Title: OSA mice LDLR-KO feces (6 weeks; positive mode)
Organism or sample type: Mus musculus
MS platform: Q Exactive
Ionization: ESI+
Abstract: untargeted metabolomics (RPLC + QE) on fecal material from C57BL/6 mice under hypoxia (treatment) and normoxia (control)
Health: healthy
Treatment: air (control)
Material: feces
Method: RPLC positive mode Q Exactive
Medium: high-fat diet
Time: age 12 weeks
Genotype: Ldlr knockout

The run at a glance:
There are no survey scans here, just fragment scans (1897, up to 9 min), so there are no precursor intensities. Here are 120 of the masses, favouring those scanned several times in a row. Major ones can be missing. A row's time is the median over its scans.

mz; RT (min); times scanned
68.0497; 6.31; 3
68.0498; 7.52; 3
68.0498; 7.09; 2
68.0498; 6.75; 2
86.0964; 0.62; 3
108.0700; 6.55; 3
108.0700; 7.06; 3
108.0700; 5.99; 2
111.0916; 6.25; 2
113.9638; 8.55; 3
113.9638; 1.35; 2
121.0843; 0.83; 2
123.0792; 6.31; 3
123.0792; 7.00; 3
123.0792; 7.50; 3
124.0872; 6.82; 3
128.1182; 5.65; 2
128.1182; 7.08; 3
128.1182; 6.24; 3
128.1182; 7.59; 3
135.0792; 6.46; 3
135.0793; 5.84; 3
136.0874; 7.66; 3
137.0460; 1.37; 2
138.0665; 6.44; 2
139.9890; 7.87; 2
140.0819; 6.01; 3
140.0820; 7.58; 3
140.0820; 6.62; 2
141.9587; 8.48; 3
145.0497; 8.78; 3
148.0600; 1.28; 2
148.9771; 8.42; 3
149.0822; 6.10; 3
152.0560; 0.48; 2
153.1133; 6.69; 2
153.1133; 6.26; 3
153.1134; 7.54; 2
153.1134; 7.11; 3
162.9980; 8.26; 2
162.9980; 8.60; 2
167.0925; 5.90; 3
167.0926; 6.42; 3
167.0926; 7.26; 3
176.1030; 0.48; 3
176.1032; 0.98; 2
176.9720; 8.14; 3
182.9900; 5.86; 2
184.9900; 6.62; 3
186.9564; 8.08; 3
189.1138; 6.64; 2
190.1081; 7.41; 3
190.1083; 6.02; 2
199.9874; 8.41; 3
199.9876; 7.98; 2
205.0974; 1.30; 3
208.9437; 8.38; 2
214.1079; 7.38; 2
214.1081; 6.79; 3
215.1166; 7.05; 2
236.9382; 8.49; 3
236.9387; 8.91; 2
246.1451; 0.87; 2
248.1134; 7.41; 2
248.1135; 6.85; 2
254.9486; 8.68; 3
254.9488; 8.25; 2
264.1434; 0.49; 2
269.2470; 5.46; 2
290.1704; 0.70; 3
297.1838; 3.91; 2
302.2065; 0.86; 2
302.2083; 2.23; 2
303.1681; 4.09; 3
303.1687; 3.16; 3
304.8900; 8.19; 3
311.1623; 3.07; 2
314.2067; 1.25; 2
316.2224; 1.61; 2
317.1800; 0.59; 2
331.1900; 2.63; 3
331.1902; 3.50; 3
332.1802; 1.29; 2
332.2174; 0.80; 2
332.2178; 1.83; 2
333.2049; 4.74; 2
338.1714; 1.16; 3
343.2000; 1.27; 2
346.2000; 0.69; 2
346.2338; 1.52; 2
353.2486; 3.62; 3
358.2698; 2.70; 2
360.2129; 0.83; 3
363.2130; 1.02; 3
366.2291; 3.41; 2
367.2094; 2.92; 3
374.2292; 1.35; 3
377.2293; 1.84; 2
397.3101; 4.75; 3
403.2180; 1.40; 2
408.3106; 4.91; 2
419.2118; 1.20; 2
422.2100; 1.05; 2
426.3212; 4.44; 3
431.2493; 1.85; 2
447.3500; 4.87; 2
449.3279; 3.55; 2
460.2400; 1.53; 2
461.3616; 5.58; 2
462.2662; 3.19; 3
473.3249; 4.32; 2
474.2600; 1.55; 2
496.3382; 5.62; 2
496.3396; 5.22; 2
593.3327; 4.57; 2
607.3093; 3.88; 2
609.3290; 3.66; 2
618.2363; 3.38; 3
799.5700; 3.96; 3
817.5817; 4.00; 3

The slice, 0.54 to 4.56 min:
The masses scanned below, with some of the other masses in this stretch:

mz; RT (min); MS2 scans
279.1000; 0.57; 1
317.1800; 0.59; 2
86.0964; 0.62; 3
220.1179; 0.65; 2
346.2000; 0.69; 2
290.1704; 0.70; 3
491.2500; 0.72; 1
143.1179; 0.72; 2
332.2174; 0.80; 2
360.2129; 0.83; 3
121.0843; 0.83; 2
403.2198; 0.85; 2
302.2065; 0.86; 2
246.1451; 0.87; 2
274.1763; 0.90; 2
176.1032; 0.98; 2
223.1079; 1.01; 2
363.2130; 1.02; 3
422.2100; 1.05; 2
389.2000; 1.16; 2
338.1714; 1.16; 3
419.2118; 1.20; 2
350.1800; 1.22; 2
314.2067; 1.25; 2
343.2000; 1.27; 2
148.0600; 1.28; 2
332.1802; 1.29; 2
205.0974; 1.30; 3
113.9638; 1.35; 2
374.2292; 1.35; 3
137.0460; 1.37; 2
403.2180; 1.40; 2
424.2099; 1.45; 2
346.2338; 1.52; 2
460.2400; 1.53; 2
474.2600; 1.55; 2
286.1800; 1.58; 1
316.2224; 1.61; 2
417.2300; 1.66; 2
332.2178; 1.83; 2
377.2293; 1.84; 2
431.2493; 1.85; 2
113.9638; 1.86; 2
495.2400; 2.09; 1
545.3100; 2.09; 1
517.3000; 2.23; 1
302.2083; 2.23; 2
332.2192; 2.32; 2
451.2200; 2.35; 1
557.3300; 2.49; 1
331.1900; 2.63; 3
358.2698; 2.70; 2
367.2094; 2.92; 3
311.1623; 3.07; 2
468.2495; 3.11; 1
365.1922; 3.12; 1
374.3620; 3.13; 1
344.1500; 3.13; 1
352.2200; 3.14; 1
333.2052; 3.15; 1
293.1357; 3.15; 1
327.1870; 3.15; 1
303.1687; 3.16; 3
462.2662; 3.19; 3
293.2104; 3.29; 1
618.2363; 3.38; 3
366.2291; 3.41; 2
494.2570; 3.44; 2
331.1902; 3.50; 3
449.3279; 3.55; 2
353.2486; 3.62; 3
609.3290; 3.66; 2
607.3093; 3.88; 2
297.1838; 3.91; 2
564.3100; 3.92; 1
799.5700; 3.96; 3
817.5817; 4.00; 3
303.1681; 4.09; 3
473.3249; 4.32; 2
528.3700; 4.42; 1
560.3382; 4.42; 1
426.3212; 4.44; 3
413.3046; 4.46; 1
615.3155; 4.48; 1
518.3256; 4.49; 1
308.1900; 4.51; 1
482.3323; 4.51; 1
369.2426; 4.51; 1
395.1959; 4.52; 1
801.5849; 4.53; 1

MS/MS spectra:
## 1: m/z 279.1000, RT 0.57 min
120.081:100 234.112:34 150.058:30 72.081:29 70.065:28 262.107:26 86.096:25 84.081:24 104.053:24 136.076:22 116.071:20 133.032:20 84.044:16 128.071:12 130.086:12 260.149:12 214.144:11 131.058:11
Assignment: Losses from the precursor: C5H7NO3 to 150.058. Small ions: 120.081 C8H10N+, 116.071 C5H10NO2+, 86.096 C5H12N+, 84.081 C5H10N+, 84.044 C4H6NO+, 72.081 C4H10N+, 70.065 C4H8N+. Often a marker: 120.081 (phenylalanine immonium), 86.096 (leucine or isoleucine immonium), 84.081 (lysine or pipecolate immonium); isomers are possible.

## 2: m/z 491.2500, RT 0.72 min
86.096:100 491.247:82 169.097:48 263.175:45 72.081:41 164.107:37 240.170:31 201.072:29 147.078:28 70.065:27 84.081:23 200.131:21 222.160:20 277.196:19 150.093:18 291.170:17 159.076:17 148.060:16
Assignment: Small ions: 159.076 C6H11N2O3+, 86.096 C5H12N+, 84.081 C5H10N+, 72.081 C4H10N+, 70.065 C4H8N+. Often a marker: 86.096 (leucine or isoleucine immonium), 84.081 (lysine or pipecolate immonium), 70.065 (proline immonium); isomers are possible.

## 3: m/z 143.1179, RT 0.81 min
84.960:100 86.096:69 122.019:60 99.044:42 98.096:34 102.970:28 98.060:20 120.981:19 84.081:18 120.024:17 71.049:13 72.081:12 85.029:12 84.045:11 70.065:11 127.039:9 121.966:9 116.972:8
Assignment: Best ion formula, uncertain: C7H15N2O+. Some main peaks are unassigned, so the spectrum may be mixed.

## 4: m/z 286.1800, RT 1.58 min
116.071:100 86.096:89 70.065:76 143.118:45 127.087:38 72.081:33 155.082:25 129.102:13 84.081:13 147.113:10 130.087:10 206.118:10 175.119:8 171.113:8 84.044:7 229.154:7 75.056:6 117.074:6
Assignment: Small ions: 116.071 C5H10NO2+, 86.096 C5H12N+, 84.081 C5H10N+, 84.044 C4H6NO+, 75.056 C2H7N2O+, 72.081 C4H10N+, 70.065 C4H8N+. Often a marker: 86.096 (leucine or isoleucine immonium), 70.065 (proline immonium); isomers are possible. Candidate ion formulas, none certain: C18H24NO2+ 0.27.

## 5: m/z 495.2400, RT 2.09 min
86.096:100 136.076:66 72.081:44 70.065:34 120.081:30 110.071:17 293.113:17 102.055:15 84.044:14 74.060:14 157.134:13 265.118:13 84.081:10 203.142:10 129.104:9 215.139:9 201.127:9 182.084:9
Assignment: Best ion formula, uncertain: C23H35N4O8+.
Peaks:
70.065: C4H8N+
72.081: C4H10N+
74.060: C3H8NO+
84.044: C4H6NO+
84.081: C5H10N+
86.096: C5H12N+
102.055: C4H8NO2+
110.071: C5H8N3+
120.081: C8H10N+
136.076: C8H10NO+
157.134: C8H17N2O+
201.127: C14H17O+
203.142: C14H19O+
215.139: C10H19N2O3+
265.118: C13H17N2O4+
293.113: C14H17N2O5+

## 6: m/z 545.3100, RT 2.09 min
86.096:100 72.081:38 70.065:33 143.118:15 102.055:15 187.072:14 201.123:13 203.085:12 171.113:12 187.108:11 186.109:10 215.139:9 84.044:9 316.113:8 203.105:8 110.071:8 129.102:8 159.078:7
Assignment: Small ions: 102.055 C4H8NO2+, 86.096 C5H12N+, 84.044 C4H6NO+, 72.081 C4H10N+, 70.065 C4H8N+. Often a marker: 86.096 (leucine or isoleucine immonium), 70.065 (proline immonium); isomers are possible.

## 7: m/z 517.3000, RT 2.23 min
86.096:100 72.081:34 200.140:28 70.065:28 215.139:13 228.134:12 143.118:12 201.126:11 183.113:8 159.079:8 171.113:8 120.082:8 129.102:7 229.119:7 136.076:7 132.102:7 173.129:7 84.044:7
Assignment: Small ions: 86.096 C5H12N+, 84.044 C4H6NO+, 72.081 C4H10N+, 70.065 C4H8N+. Often a marker: 86.096 (leucine or isoleucine immonium), 70.065 (proline immonium); isomers are possible.

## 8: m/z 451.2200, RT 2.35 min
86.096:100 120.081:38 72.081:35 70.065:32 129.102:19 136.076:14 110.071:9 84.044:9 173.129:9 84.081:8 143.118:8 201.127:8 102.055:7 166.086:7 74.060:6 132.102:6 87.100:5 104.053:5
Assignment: Best ion formula, uncertain: C21H31N4O7+.
Peaks:
70.065: C4H8N+
72.081: C4H10N+
74.060: C3H8NO+
84.044: C4H6NO+
84.081: C5H10N+
86.096: C5H12N+
102.055: C4H8NO2+
110.071: C5H8N3+
120.081: C8H10N+
129.102: C6H13N2O+
132.102: C6H14NO2+
136.076: C8H10NO+
143.118: C7H15N2O+
166.086: C9H12NO2+
173.129: C8H17N2O2+
201.127: C14H17O+

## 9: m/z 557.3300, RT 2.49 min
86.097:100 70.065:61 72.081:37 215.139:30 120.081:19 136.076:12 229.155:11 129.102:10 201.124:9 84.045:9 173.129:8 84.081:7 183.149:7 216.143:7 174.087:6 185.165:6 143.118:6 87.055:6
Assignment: Small ions: 120.081 C8H10N+, 87.055 C3H7N2O+, 86.097 C5H12N+, 84.081 C5H10N+, 84.045 C4H6NO+, 72.081 C4H10N+, 70.065 C4H8N+. Often a marker: 120.081 (phenylalanine immonium), 86.097 (leucine or isoleucine immonium), 70.065 (proline immonium); isomers are possible. Candidate ion formulas, none certain: C25H45N6O8+ 0.11.

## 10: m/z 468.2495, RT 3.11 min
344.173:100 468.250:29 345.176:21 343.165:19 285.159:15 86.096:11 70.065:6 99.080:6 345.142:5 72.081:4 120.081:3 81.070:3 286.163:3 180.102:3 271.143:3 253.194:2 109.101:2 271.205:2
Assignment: Small ions: 86.096 C5H12N+, 70.065 C4H8N+. Candidate ion formulas, none certain: C26H34N3O5+ 0.46.

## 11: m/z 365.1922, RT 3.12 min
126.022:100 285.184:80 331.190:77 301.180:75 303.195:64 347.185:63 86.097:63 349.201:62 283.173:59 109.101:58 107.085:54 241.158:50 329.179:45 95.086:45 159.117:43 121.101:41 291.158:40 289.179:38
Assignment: Small ions: 159.117 C12H15+, 121.101 C9H13+, 109.101 C8H13+, 107.085 C8H11+, 95.086 C7H11+, 86.097 C5H12N+. Often a marker: 86.097 (leucine or isoleucine immonium); isomers are possible.

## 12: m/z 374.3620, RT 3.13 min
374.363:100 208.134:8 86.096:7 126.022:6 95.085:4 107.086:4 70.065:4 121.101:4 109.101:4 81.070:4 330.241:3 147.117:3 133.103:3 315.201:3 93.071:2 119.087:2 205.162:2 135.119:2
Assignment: Small ions: 147.117 C11H15+, 121.101 C9H13+, 109.101 C8H13+, 107.086 C8H11+, 95.085 C7H11+, 93.071 C7H9+, 86.096 C5H12N+, 81.070 C6H9+, 70.065 C4H8N+. Often a marker: 86.096 (leucine or isoleucine immonium), 70.065 (proline immonium); isomers are possible.

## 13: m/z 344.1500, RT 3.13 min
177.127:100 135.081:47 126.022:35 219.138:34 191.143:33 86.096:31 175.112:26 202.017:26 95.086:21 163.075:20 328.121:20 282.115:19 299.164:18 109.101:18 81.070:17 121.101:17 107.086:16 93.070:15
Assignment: C16H26NO5S+; most likely C16H25NO5S as [M+H]+. No structure assigned.
Peaks:
81.070: C6H9+
86.096: C5H12N+
93.070: C7H9+
95.086: C7H11+
107.086: C8H11+
109.101: C8H13+
121.101: C9H13+
126.022: C2H8NO3S+
135.081: C9H11O+
163.075: C10H11O2+ (C6H15NO3S lost)
175.112: C12H15O+ (C4H11NO4S lost)
177.127: C12H17O+ (C4H9NO4S lost)
191.143: C13H19O+ (C3H7NO4S lost)
202.017: C7H8NO4S+ (C9H18O lost)
219.138: C14H19O2+ (C2H7NO3S lost)
282.115: C14H20NO3S+ (C2H6O2 lost)
328.121: C15H22NO5S+ (CH4 lost)

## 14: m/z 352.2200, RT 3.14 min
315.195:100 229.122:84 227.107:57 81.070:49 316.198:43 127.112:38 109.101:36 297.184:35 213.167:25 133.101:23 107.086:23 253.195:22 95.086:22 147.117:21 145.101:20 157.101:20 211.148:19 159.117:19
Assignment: Reads as calcium adduct ion (CaC15H38NO3S+).

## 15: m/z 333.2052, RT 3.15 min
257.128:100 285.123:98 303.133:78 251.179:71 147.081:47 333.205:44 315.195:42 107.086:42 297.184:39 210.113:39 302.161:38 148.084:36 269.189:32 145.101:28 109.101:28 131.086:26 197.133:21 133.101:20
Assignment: C20H29O4+; most likely C20H28O4 as [M+H]+. No structure assigned.
Peaks:
107.086: C8H11+
109.101: C8H13+
131.086: C10H11+
133.101: C10H13+
145.101: C11H13+ (C9H16O4 lost)
147.081: C10H11O+ (C10H18O3 lost)
197.133: C15H17+ (C5H12O4 lost)
251.179: C19H23+
269.189: C19H25O+ (CH2O2 + H2O lost)
297.184: C20H25O2+ (2 H2O lost)
315.195: C20H27O3+ (H2O lost)
333.205: precursor

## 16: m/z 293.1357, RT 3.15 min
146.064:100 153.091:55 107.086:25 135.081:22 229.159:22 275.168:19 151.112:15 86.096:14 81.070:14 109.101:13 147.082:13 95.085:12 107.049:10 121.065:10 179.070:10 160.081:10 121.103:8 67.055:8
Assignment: Small ions: 109.101 C8H13+, 107.086 C8H11+, 95.085 C7H11+, 86.096 C5H12N+, 81.070 C6H9+, 67.055 C5H7+.

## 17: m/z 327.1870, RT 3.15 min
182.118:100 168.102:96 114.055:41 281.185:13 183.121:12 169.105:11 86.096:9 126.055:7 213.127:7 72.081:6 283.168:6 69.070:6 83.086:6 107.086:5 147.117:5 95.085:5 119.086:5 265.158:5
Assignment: Small ions: 147.117 C11H15+, 119.086 C9H11+, 114.055 C5H8NO2+, 107.086 C8H11+, 95.085 C7H11+, 86.096 C5H12N+, 83.086 C6H11+, 72.081 C4H10N+, 69.070 C5H9+. Candidate ion formulas, none certain: C11H27N4O7+ 0.11.

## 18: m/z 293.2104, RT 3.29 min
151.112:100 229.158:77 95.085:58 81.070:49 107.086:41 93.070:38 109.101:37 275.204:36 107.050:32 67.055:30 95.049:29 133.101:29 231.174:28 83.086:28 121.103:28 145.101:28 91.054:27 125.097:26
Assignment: Formula only (level 4): ion C18H29O3+; adduct uncertain.
Peaks:
67.055: C5H7+
81.070: C6H9+
83.086: C6H11+
91.054: C7H7+
93.070: C7H9+
95.049: C6H7O+ (C12H22O2 lost)
95.085: C7H11+ (C11H18O3 lost)
107.050: C7H7O+ (C11H22O2 lost)
107.086: C8H11+ (C10H18O3 lost)
109.101: C8H13+ (C10H16O3 lost)
125.097: C8H13O+ (C10H16O2 lost)
133.101: C10H13+ (C8H16O3 lost)
145.101: C11H13+ (C7H16O3 lost)
151.112: C10H15O+ (C8H14O2 lost)
229.158: C16H21O+
231.174: C16H23O+ (C2H6O2 lost)

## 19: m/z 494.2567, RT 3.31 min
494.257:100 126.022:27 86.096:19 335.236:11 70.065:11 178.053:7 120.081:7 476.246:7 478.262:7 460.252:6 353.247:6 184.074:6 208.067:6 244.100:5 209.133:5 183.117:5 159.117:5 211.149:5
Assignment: Best ion formula, uncertain: C26H40NO6S+. This ion alone may not settle the call.
Peaks:
70.065: C4H8N+
86.096: C5H12N+
120.081: C8H10N+
126.022: C2H8NO3S+
159.117: C12H15+
178.053: C6H12NO3S+
183.117: C14H15+
209.133: C16H17+
211.149: C16H19+
244.100: C11H18NO3S+
335.236: C24H31O+
353.247: C24H33O2+ (C2H7NO4S lost)
476.246: C26H38NO5S+ (H2O lost)
494.257: precursor

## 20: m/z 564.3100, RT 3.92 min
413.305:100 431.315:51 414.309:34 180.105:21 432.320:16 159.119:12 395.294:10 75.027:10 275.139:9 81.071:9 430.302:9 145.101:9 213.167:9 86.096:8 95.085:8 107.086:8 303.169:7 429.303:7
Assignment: Best ion formula, uncertain: C28H48NNaO7P+. The call may need more than this one scan.
Peaks:
81.071: C6H9+
86.096: C5H12N+
95.085: C7H11+
107.086: C8H11+
145.101: C11H13+
275.139: C11H25NaO4P+
303.169: C13H29NaO4P+
429.303: C27H41O4+

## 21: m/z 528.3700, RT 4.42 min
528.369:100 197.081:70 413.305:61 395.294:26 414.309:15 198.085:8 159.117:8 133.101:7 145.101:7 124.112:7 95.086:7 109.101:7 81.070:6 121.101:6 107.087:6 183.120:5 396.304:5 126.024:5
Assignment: Small ions: 159.117 C12H15+, 145.101 C11H13+, 133.101 C10H13+, 124.112 C8H14N+, 121.101 C9H13+, 109.101 C8H13+, 95.086 C7H11+, 81.070 C6H9+.

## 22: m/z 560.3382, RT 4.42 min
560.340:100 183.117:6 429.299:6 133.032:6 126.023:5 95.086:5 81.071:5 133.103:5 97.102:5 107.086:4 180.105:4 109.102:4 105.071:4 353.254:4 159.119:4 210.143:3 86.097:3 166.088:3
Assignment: Small ions: 109.102 C8H13+, 107.086 C8H11+, 105.071 C8H9+, 97.102 C7H13+, 95.086 C7H11+, 86.097 C5H12N+, 81.071 C6H9+. Often a marker: 86.097 (leucine or isoleucine immonium); isomers are possible.

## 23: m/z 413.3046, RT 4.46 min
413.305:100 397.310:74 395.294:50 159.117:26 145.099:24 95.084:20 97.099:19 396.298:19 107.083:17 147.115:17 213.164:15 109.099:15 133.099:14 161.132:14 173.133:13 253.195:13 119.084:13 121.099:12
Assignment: Composition C27H41O3+; not identified further. This scan alone may not settle the call.

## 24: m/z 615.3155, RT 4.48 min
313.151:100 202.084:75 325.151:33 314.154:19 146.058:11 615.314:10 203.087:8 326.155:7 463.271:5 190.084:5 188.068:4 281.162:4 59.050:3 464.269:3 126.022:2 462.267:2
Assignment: Likely Urobilinogen, CCC1=C(C)C(Cc2[nH]c(Cc3[nH]c(CC4NC(=O)C(C)=C4CC)c(C)c3CCC(=O)O)c(CCC(=O)O)c2C)NC1=O (C33H44N4O6, [M+Na]+). Likely class: Tetrapyrroles and derivatives.
Structure candidates for C33H44N4O6 [M+Na]+, most likely first:
Urobilinogen, CCC1=C(C)C(Cc2[nH]c(Cc3[nH]c(CC4NC(=O)C(C)=C4CC)c(C)c3CCC(=O)O)c(CCC(=O)O)c2C)NC1=O (0.72)
CCC1=C(C)C(Cc2[nH]c(Cc3[nH]c(CC4NC(=O)C(CC)=C4C)c(C)c3CCC(=O)O)c(CCC(=O)O)c2C)NC1=O (0.08)
not listed (0.20)
Peaks:
146.058: C7H9NNaO+
188.068: C9H11NNaO2+
190.084: C9H13NNaO2+
202.084: C10H13NNaO2+
615.314: precursor

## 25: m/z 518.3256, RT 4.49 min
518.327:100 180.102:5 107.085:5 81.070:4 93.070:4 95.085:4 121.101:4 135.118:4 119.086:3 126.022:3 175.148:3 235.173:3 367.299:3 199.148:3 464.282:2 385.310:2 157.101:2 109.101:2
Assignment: Best ion formula, uncertain: C30H48NO4S+. This scan alone may not settle the call.
Peaks:
81.070: C6H9+
93.070: C7H9+
95.085: C7H11+
107.085: C8H11+
109.101: C8H13+
119.086: C9H11+
121.101: C9H13+
126.022: C2H8NO3S+
157.101: C12H13+
175.148: C13H19+
180.102: C10H14NO2+
199.148: C15H19+
235.173: C12H27O2S+
367.299: C26H39O+ (C4H9NO3S lost)
385.310: C26H41O2+ (C4H7NO2S lost)
464.282: C26H42NO4S+ (C4H6 lost)
518.327: precursor

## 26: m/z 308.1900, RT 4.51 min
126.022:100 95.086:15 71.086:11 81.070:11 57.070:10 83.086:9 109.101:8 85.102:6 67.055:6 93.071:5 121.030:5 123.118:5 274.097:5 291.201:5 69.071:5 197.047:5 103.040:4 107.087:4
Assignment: C14H30NO4S+; most likely C14H29NO4S as [M+H]+. No structure assigned. Likely class: Fatty Acyls.
Structure candidates for C14H29NO4S [M+H]+, most likely first:
Tau-C12:0, CCCCCCCCCCCC(=O)NCCS(=O)(=O)O (0.20)
not listed (0.80)
Peaks:
57.070: C4H9+
67.055: C5H7+
69.071: C5H9+
71.086: C5H11+
81.070: C6H9+
83.086: C6H11+
85.102: C6H13+
93.071: C7H9+
95.086: C7H11+
103.040: C4H7O3+
107.087: C8H11+
109.101: C8H13+
126.022: C2H8NO3S+ (C12H22O lost)

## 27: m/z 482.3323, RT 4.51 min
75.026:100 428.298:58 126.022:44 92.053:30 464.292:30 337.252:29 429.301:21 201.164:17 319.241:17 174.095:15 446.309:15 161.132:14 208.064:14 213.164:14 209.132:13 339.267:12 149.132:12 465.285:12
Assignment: Tentatively CSCCNC(=O)CCC(C)C1CCC2C3C(O)CC4CC(O)CCC4(C)C3CC(O)C12C or a related isomer (C27H47NO4S, [M+H]+). Likely class: Steroids and steroid derivatives. This scan alone may not settle the call.
Structure candidates for C27H47NO4S [M+H]+, most likely first:
CSCCNC(=O)CCC(C)C1CCC2C3C(O)CC4CC(O)CCC4(C)C3CC(O)C12C (0.36)
CSCCNC(=O)CCC(C)C1CCC2C3C(O)C(O)C4CC(O)CCC4(C)C3CCC12C (0.12)
not listed (0.52)
Peaks:
75.026: C3H7S+
92.053: C3H10NS+
126.022: C2H8NO3S+
149.132: C11H17+
161.132: C12H17+
174.095: C8H16NOS+
201.164: C15H21+
208.064: C7H14NO4S+
209.132: C16H17+
213.164: C16H21+
319.241: C24H31+
337.252: C24H33O+
339.267: C24H35O+
428.298: C27H42NOS+ (3 H2O lost)
446.309: C27H44NO2S+ (2 H2O lost)

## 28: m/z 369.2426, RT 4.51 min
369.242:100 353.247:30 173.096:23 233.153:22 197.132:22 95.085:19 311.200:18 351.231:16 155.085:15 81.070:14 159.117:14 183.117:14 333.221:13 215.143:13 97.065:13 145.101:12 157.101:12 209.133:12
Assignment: Composition C24H33O3+; not identified further. Likely class: Steroids and steroid derivatives.
Peaks:
81.070: C6H9+
95.085: C7H11+
97.065: C6H9O+
145.101: C11H13+
155.085: C12H11+
157.101: C12H13+
159.117: C12H15+
173.096: C12H13O+ (C12H20O2 lost)
183.117: C14H15+ (C10H18O3 lost)
197.132: C15H17+ (C9H16O3 lost)
209.133: C16H17+ (C8H16O3 lost)
215.143: C15H19O+ (C9H14O2 lost)
233.153: C15H21O2+ (C9H12O lost)
311.200: C21H27O2+ (C3H6O lost)
333.221: C24H29O+ (2 H2O lost)
351.231: C24H31O2+ (H2O lost)
369.242: precursor

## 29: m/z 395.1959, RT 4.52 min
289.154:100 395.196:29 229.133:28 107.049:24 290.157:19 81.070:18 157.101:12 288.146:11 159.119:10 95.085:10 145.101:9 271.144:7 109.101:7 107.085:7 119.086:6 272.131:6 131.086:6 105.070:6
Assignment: Small ions: 157.101 C12H13+, 145.101 C11H13+, 131.086 C10H11+, 119.086 C9H11+, 109.101 C8H13+, 107.085 C8H11+, 105.070 C8H9+, 95.085 C7H11+, 81.070 C6H9+.

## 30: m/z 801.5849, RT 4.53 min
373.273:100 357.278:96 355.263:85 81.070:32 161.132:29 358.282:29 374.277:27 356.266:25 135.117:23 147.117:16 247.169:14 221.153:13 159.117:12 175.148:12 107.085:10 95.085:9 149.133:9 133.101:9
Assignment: Small ions: 161.132 C12H17+, 159.117 C12H15+, 149.133 C11H17+, 147.117 C11H15+, 135.117 C10H15+, 133.101 C10H13+, 107.085 C8H11+, 95.085 C7H11+, 81.070 C6H9+.

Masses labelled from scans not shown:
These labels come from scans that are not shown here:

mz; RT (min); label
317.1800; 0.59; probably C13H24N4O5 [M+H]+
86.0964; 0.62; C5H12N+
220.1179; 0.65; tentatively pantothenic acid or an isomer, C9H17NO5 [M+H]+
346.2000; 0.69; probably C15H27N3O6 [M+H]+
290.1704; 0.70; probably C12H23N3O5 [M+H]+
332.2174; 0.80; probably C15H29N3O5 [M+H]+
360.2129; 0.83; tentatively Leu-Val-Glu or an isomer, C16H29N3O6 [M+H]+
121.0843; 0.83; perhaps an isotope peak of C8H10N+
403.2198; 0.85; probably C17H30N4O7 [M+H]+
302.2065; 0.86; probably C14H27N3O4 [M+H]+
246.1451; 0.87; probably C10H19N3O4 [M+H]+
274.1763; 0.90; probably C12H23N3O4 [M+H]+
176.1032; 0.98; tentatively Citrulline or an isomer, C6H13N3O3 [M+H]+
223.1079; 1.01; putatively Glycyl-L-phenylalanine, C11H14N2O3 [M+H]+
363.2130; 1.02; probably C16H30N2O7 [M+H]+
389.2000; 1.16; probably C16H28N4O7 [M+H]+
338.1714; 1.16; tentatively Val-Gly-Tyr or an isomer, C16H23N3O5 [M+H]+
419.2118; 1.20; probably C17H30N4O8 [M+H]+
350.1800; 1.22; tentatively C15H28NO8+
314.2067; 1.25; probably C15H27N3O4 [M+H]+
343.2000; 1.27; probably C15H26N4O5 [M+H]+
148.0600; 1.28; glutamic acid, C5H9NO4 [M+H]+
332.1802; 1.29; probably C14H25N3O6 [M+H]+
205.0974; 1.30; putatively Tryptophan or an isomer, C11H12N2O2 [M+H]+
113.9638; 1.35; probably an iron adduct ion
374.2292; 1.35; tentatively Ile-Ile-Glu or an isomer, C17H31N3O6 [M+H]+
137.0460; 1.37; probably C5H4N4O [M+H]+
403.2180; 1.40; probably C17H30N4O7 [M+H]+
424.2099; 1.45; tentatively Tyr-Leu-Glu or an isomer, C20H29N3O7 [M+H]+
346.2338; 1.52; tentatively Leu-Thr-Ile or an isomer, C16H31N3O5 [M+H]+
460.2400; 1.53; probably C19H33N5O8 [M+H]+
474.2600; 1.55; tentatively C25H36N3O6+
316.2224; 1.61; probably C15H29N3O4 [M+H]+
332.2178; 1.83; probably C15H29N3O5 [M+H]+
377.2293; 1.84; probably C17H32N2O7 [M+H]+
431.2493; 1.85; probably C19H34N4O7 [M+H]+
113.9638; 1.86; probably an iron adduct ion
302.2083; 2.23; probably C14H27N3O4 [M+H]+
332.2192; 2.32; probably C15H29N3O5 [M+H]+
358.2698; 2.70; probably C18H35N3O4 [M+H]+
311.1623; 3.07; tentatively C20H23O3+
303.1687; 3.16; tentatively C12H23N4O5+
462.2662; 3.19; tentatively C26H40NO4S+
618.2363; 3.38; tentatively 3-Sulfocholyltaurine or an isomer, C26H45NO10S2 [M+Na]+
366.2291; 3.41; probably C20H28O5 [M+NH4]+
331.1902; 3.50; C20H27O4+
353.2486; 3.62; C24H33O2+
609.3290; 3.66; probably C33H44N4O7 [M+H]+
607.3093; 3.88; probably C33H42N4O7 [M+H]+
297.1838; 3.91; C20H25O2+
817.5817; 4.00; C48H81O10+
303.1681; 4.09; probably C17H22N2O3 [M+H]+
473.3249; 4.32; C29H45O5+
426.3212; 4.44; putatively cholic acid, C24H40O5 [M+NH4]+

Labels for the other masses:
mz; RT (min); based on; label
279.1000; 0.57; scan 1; no label
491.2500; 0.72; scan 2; no label
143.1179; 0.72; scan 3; tentatively C7H15N2O+ (the spectrum may be mixed)
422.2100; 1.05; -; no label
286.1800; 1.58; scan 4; no label
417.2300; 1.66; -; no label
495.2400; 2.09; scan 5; tentatively C23H35N4O8+
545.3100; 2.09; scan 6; no label
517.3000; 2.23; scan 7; no label
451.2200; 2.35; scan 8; tentatively C21H31N4O7+
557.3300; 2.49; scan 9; no label
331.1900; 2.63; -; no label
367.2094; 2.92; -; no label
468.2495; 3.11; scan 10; no label
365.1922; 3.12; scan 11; no label
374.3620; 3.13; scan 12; no label
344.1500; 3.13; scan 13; probably C16H25NO5S [M+H]+
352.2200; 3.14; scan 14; probably a calcium adduct ion
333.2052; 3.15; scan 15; probably C20H28O4 [M+H]+
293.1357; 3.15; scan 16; no label
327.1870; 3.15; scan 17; no label
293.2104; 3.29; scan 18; C18H29O3+
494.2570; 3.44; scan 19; tentatively C26H40NO6S+
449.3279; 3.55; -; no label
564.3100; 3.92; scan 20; tentatively C28H48NNaO7P+
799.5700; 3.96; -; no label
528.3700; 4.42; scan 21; no label
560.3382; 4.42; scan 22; no label
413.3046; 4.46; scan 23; probably C27H41O3+
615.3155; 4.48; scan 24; likely Urobilinogen, C33H44N4O6 [M+Na]+
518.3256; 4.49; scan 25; tentatively C30H48NO4S+
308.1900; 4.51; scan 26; probably C14H29NO4S [M+H]+
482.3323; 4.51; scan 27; tentatively CSCCNC(=O)CCC(C)C1CCC2C3C(O)CC4CC(O)CCC4(C)C3CC(O)C12C or an isomer, C27H47NO4S [M+H]+
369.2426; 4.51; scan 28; C24H33O3+
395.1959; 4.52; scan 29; no label
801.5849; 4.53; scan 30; no label